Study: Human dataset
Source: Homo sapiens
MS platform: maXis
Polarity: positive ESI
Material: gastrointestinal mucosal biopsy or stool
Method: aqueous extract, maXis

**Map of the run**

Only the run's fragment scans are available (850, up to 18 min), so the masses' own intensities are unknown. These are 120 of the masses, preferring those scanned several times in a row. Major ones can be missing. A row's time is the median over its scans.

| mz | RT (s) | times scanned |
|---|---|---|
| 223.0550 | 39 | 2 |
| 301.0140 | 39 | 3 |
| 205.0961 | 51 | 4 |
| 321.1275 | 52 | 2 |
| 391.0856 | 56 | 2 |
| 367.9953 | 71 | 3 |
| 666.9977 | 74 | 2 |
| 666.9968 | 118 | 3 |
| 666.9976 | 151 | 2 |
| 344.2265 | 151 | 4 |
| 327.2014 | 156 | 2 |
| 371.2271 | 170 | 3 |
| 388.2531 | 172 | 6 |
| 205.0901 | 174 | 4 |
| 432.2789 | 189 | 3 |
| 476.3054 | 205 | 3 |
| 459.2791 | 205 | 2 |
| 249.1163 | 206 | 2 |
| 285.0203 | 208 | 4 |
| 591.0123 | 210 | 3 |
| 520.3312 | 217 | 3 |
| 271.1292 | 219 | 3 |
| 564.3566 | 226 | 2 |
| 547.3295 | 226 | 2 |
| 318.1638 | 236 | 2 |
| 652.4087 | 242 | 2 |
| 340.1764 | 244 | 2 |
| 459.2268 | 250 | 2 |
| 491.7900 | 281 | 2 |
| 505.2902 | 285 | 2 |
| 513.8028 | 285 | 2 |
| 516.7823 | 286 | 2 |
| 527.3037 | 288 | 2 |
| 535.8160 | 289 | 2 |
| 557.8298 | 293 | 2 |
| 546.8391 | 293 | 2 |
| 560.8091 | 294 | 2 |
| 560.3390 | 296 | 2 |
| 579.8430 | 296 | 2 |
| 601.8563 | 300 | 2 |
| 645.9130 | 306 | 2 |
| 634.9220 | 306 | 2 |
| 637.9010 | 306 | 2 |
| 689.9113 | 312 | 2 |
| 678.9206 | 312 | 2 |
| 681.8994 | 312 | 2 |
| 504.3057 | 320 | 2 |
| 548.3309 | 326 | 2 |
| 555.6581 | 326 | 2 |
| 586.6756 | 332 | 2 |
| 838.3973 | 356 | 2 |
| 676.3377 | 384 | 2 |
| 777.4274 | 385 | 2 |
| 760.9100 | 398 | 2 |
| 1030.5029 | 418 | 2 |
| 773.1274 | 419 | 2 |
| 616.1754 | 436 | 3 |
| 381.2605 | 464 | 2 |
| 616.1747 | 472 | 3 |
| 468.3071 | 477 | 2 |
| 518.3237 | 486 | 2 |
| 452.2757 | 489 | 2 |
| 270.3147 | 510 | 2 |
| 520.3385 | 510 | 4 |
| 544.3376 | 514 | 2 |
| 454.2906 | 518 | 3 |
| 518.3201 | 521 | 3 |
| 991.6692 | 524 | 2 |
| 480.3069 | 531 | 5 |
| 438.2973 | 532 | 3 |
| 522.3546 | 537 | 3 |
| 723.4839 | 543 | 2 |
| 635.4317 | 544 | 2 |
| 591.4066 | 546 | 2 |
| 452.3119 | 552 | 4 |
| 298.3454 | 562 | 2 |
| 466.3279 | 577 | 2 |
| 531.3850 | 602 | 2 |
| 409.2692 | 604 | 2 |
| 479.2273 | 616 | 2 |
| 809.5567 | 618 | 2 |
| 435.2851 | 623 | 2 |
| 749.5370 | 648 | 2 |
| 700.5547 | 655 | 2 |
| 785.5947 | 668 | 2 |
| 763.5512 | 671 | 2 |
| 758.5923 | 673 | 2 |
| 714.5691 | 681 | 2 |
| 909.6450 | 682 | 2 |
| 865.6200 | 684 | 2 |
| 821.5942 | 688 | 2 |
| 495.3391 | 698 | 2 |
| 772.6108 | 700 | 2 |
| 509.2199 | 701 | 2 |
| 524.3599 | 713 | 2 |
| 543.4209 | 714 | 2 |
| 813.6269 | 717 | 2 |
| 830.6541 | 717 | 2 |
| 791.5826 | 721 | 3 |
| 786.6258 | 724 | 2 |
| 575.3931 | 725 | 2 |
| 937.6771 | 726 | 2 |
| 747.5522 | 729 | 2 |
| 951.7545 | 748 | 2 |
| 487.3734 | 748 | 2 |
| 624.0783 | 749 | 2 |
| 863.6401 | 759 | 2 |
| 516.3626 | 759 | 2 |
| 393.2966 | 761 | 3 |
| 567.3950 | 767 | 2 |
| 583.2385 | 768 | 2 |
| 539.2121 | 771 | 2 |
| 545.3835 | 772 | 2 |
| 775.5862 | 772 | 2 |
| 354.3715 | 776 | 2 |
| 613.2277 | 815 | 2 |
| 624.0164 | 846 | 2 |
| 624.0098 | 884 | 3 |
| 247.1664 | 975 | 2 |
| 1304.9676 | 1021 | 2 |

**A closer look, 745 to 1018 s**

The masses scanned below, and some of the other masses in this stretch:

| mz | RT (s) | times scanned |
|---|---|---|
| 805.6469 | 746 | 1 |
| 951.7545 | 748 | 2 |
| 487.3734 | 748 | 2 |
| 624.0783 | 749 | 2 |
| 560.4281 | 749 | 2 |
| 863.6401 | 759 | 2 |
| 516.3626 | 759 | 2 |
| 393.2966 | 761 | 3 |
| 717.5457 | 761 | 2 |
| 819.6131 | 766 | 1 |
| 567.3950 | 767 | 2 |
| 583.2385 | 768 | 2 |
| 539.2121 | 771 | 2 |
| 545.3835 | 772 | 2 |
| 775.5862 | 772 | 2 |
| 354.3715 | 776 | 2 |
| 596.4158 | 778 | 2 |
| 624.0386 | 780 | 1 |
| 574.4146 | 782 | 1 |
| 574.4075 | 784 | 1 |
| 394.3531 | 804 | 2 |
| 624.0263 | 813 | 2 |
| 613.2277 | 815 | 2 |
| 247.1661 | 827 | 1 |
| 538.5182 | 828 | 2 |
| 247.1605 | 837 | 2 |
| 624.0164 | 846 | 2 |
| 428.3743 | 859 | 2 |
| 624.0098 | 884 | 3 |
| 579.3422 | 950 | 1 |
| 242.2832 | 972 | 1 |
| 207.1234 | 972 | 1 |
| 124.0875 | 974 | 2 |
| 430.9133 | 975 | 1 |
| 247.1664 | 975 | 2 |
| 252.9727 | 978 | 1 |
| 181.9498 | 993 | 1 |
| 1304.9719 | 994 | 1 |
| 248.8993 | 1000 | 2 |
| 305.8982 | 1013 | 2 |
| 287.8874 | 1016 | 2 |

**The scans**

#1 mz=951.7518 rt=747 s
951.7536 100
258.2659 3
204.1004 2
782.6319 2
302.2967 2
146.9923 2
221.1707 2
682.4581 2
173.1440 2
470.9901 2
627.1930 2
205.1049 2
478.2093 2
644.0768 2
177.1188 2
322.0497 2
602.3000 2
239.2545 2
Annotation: Tentative composition C55H104N2O8P+. A better scan would help confirm this.

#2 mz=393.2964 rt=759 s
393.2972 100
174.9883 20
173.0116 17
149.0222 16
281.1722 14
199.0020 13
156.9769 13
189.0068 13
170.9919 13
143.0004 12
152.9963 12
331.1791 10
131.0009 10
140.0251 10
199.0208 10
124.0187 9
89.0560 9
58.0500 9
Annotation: Tentative composition C22H42NaO4+. A better scan would help confirm this.

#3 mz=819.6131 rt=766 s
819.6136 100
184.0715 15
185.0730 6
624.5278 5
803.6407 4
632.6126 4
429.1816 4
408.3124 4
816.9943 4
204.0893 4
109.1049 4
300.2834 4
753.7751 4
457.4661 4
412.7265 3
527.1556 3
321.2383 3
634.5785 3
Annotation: Tentative composition C44H88N2O9P+. A better scan would help confirm this.

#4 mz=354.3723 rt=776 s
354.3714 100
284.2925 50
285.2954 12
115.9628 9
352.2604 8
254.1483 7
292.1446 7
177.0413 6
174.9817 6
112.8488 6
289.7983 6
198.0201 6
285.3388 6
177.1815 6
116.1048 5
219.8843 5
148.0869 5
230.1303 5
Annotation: Tentative composition C23H48NO+.

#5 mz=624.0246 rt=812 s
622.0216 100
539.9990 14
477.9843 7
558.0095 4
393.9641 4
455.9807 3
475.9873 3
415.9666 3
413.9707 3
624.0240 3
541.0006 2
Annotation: Likely inorganic or metal-containing ion. A better scan would help confirm this. (p = 0.70)

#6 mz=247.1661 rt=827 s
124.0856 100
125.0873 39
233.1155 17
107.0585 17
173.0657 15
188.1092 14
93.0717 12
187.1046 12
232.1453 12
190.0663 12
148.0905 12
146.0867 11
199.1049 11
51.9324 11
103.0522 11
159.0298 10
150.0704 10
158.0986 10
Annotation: Tentative composition C11H23N2O4+. A better scan would help confirm this. Much of the strong signal is not assigned to this ion.

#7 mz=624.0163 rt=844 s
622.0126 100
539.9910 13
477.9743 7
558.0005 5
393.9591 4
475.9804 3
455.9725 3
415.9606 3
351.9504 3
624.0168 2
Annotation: Likely inorganic or metal-containing ion. (p = 0.80)

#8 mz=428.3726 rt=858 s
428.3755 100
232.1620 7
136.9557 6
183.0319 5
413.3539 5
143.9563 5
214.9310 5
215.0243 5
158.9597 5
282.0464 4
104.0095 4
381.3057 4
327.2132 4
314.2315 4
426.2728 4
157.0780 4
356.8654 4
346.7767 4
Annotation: Tentative composition C25H50NO4+. A better scan would help confirm this.

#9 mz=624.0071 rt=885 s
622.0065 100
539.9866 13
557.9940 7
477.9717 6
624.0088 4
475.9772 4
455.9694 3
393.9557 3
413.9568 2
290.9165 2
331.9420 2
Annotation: Likely inorganic or metal-containing ion. (p = 0.80)

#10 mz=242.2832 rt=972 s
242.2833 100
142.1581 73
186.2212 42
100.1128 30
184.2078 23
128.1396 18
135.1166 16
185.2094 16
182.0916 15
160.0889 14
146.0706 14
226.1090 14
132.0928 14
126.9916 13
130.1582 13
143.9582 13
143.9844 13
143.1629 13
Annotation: The ion is C16H36N+.

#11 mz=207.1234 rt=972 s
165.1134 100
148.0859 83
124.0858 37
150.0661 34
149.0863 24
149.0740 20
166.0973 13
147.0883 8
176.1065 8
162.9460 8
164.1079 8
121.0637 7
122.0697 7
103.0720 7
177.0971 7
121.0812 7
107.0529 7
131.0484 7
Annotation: Ion C10H15N4O+, likely [M+H]+ of C10H14N4O; structure open. (p = 0.76).
Annotated peaks: 121.0637 C8H9O+ (C2H6N4 lost) | 122.0697 C6H8N3+ (C4H7NO lost) | 124.0858 C6H10N3+ (C4H5NO lost) | 148.0859 C8H10N3+ (C2H5NO lost) | 150.0661 C7H8N3O+ (C3H7N lost) | 165.1134 C8H13N4+ (C2H2O lost) | 166.0973 C8H12N3O+ (C2H3N lost)

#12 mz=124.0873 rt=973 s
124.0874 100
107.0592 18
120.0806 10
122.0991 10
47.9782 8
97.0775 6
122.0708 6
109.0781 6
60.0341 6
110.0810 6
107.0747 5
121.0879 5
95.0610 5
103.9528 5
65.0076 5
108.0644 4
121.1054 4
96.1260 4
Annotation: The ion is C6H10N3+. A better scan would help confirm this.

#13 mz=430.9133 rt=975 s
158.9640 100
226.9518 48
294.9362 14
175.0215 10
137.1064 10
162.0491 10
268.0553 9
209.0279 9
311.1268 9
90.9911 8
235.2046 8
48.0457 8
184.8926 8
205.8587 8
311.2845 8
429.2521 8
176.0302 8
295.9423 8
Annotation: Likely salt cluster ion. A better scan would help confirm this. (p = 0.78)

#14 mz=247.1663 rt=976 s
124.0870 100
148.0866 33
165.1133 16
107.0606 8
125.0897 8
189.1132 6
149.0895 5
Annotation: Tentative composition C12H19N6+. (p = 0.74).
Annotated peaks: 107.0606 C6H7N2+ | 124.0870 C6H10N3+ | 148.0866 C8H10N3+ (C4H9N3 lost) | 165.1133 C8H13N4+ (C4H6N2 lost) | 189.1132 C10H13N4+ (C2H6N2 lost)

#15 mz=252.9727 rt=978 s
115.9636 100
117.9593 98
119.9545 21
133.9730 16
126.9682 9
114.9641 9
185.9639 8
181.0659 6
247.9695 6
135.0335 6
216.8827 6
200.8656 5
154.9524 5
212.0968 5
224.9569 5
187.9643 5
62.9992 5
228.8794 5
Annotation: Likely inorganic or metal-containing ion. A better scan would help confirm this. (p = 0.78)

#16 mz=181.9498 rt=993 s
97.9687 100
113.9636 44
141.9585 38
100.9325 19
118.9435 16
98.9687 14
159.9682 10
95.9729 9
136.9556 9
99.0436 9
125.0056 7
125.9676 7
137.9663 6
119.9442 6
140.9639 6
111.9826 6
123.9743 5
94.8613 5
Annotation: Likely inorganic or metal-containing ion. (p = 0.80)

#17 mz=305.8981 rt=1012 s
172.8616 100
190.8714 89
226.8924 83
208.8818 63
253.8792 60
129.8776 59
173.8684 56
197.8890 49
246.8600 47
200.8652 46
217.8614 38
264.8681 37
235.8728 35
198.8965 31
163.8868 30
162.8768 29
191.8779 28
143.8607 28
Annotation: Likely inorganic or metal-containing ion. A better scan would help confirm this. (p = 0.78)

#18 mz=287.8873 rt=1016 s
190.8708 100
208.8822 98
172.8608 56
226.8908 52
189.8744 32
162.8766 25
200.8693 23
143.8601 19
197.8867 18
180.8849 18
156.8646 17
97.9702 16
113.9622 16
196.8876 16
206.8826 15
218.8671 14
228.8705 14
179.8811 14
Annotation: Likely inorganic or metal-containing ion. A better scan would help confirm this. (p = 0.78)

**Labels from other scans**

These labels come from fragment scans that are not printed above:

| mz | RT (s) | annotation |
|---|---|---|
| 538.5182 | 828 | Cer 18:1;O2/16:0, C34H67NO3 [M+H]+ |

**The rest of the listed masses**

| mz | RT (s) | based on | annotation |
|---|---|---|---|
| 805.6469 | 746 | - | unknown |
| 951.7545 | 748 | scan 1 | tentatively C55H104N2O8P+ |
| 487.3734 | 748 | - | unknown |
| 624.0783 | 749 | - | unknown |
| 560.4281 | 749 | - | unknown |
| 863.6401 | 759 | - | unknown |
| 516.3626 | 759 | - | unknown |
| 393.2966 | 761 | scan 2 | tentatively C22H42NaO4+ |
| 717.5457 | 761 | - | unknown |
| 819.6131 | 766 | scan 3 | tentatively C44H88N2O9P+ |
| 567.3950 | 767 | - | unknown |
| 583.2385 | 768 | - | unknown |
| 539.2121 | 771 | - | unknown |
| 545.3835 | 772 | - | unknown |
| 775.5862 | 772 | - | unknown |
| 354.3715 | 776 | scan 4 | tentatively C23H48NO+ |
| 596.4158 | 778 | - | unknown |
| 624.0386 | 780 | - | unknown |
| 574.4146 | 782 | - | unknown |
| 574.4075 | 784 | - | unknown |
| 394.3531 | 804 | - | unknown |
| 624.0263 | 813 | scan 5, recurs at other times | probably an inorganic or metal-containing ion (perhaps background, or a peak's tail) |
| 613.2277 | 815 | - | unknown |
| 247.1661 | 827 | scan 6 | tentatively C11H23N2O4+ (the spectrum may be mixed) |
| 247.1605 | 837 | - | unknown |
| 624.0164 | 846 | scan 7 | probably an inorganic or metal-containing ion |
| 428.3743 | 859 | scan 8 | tentatively C25H50NO4+ |
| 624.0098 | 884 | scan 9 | probably an inorganic or metal-containing ion |
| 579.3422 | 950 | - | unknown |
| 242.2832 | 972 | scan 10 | probably C16H36N+ |
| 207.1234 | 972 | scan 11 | probably C10H14N4O [M+H]+ |
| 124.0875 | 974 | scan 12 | probably C6H10N3+ |
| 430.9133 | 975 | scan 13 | probably a salt cluster ion |
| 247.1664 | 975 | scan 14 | tentatively C12H19N6+ |
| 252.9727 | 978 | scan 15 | probably an inorganic or metal-containing ion |
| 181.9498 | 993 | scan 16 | probably an inorganic or metal-containing ion |
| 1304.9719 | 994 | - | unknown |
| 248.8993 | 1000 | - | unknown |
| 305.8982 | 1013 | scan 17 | probably an inorganic or metal-containing ion |
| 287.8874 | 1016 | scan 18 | probably an inorganic or metal-containing ion |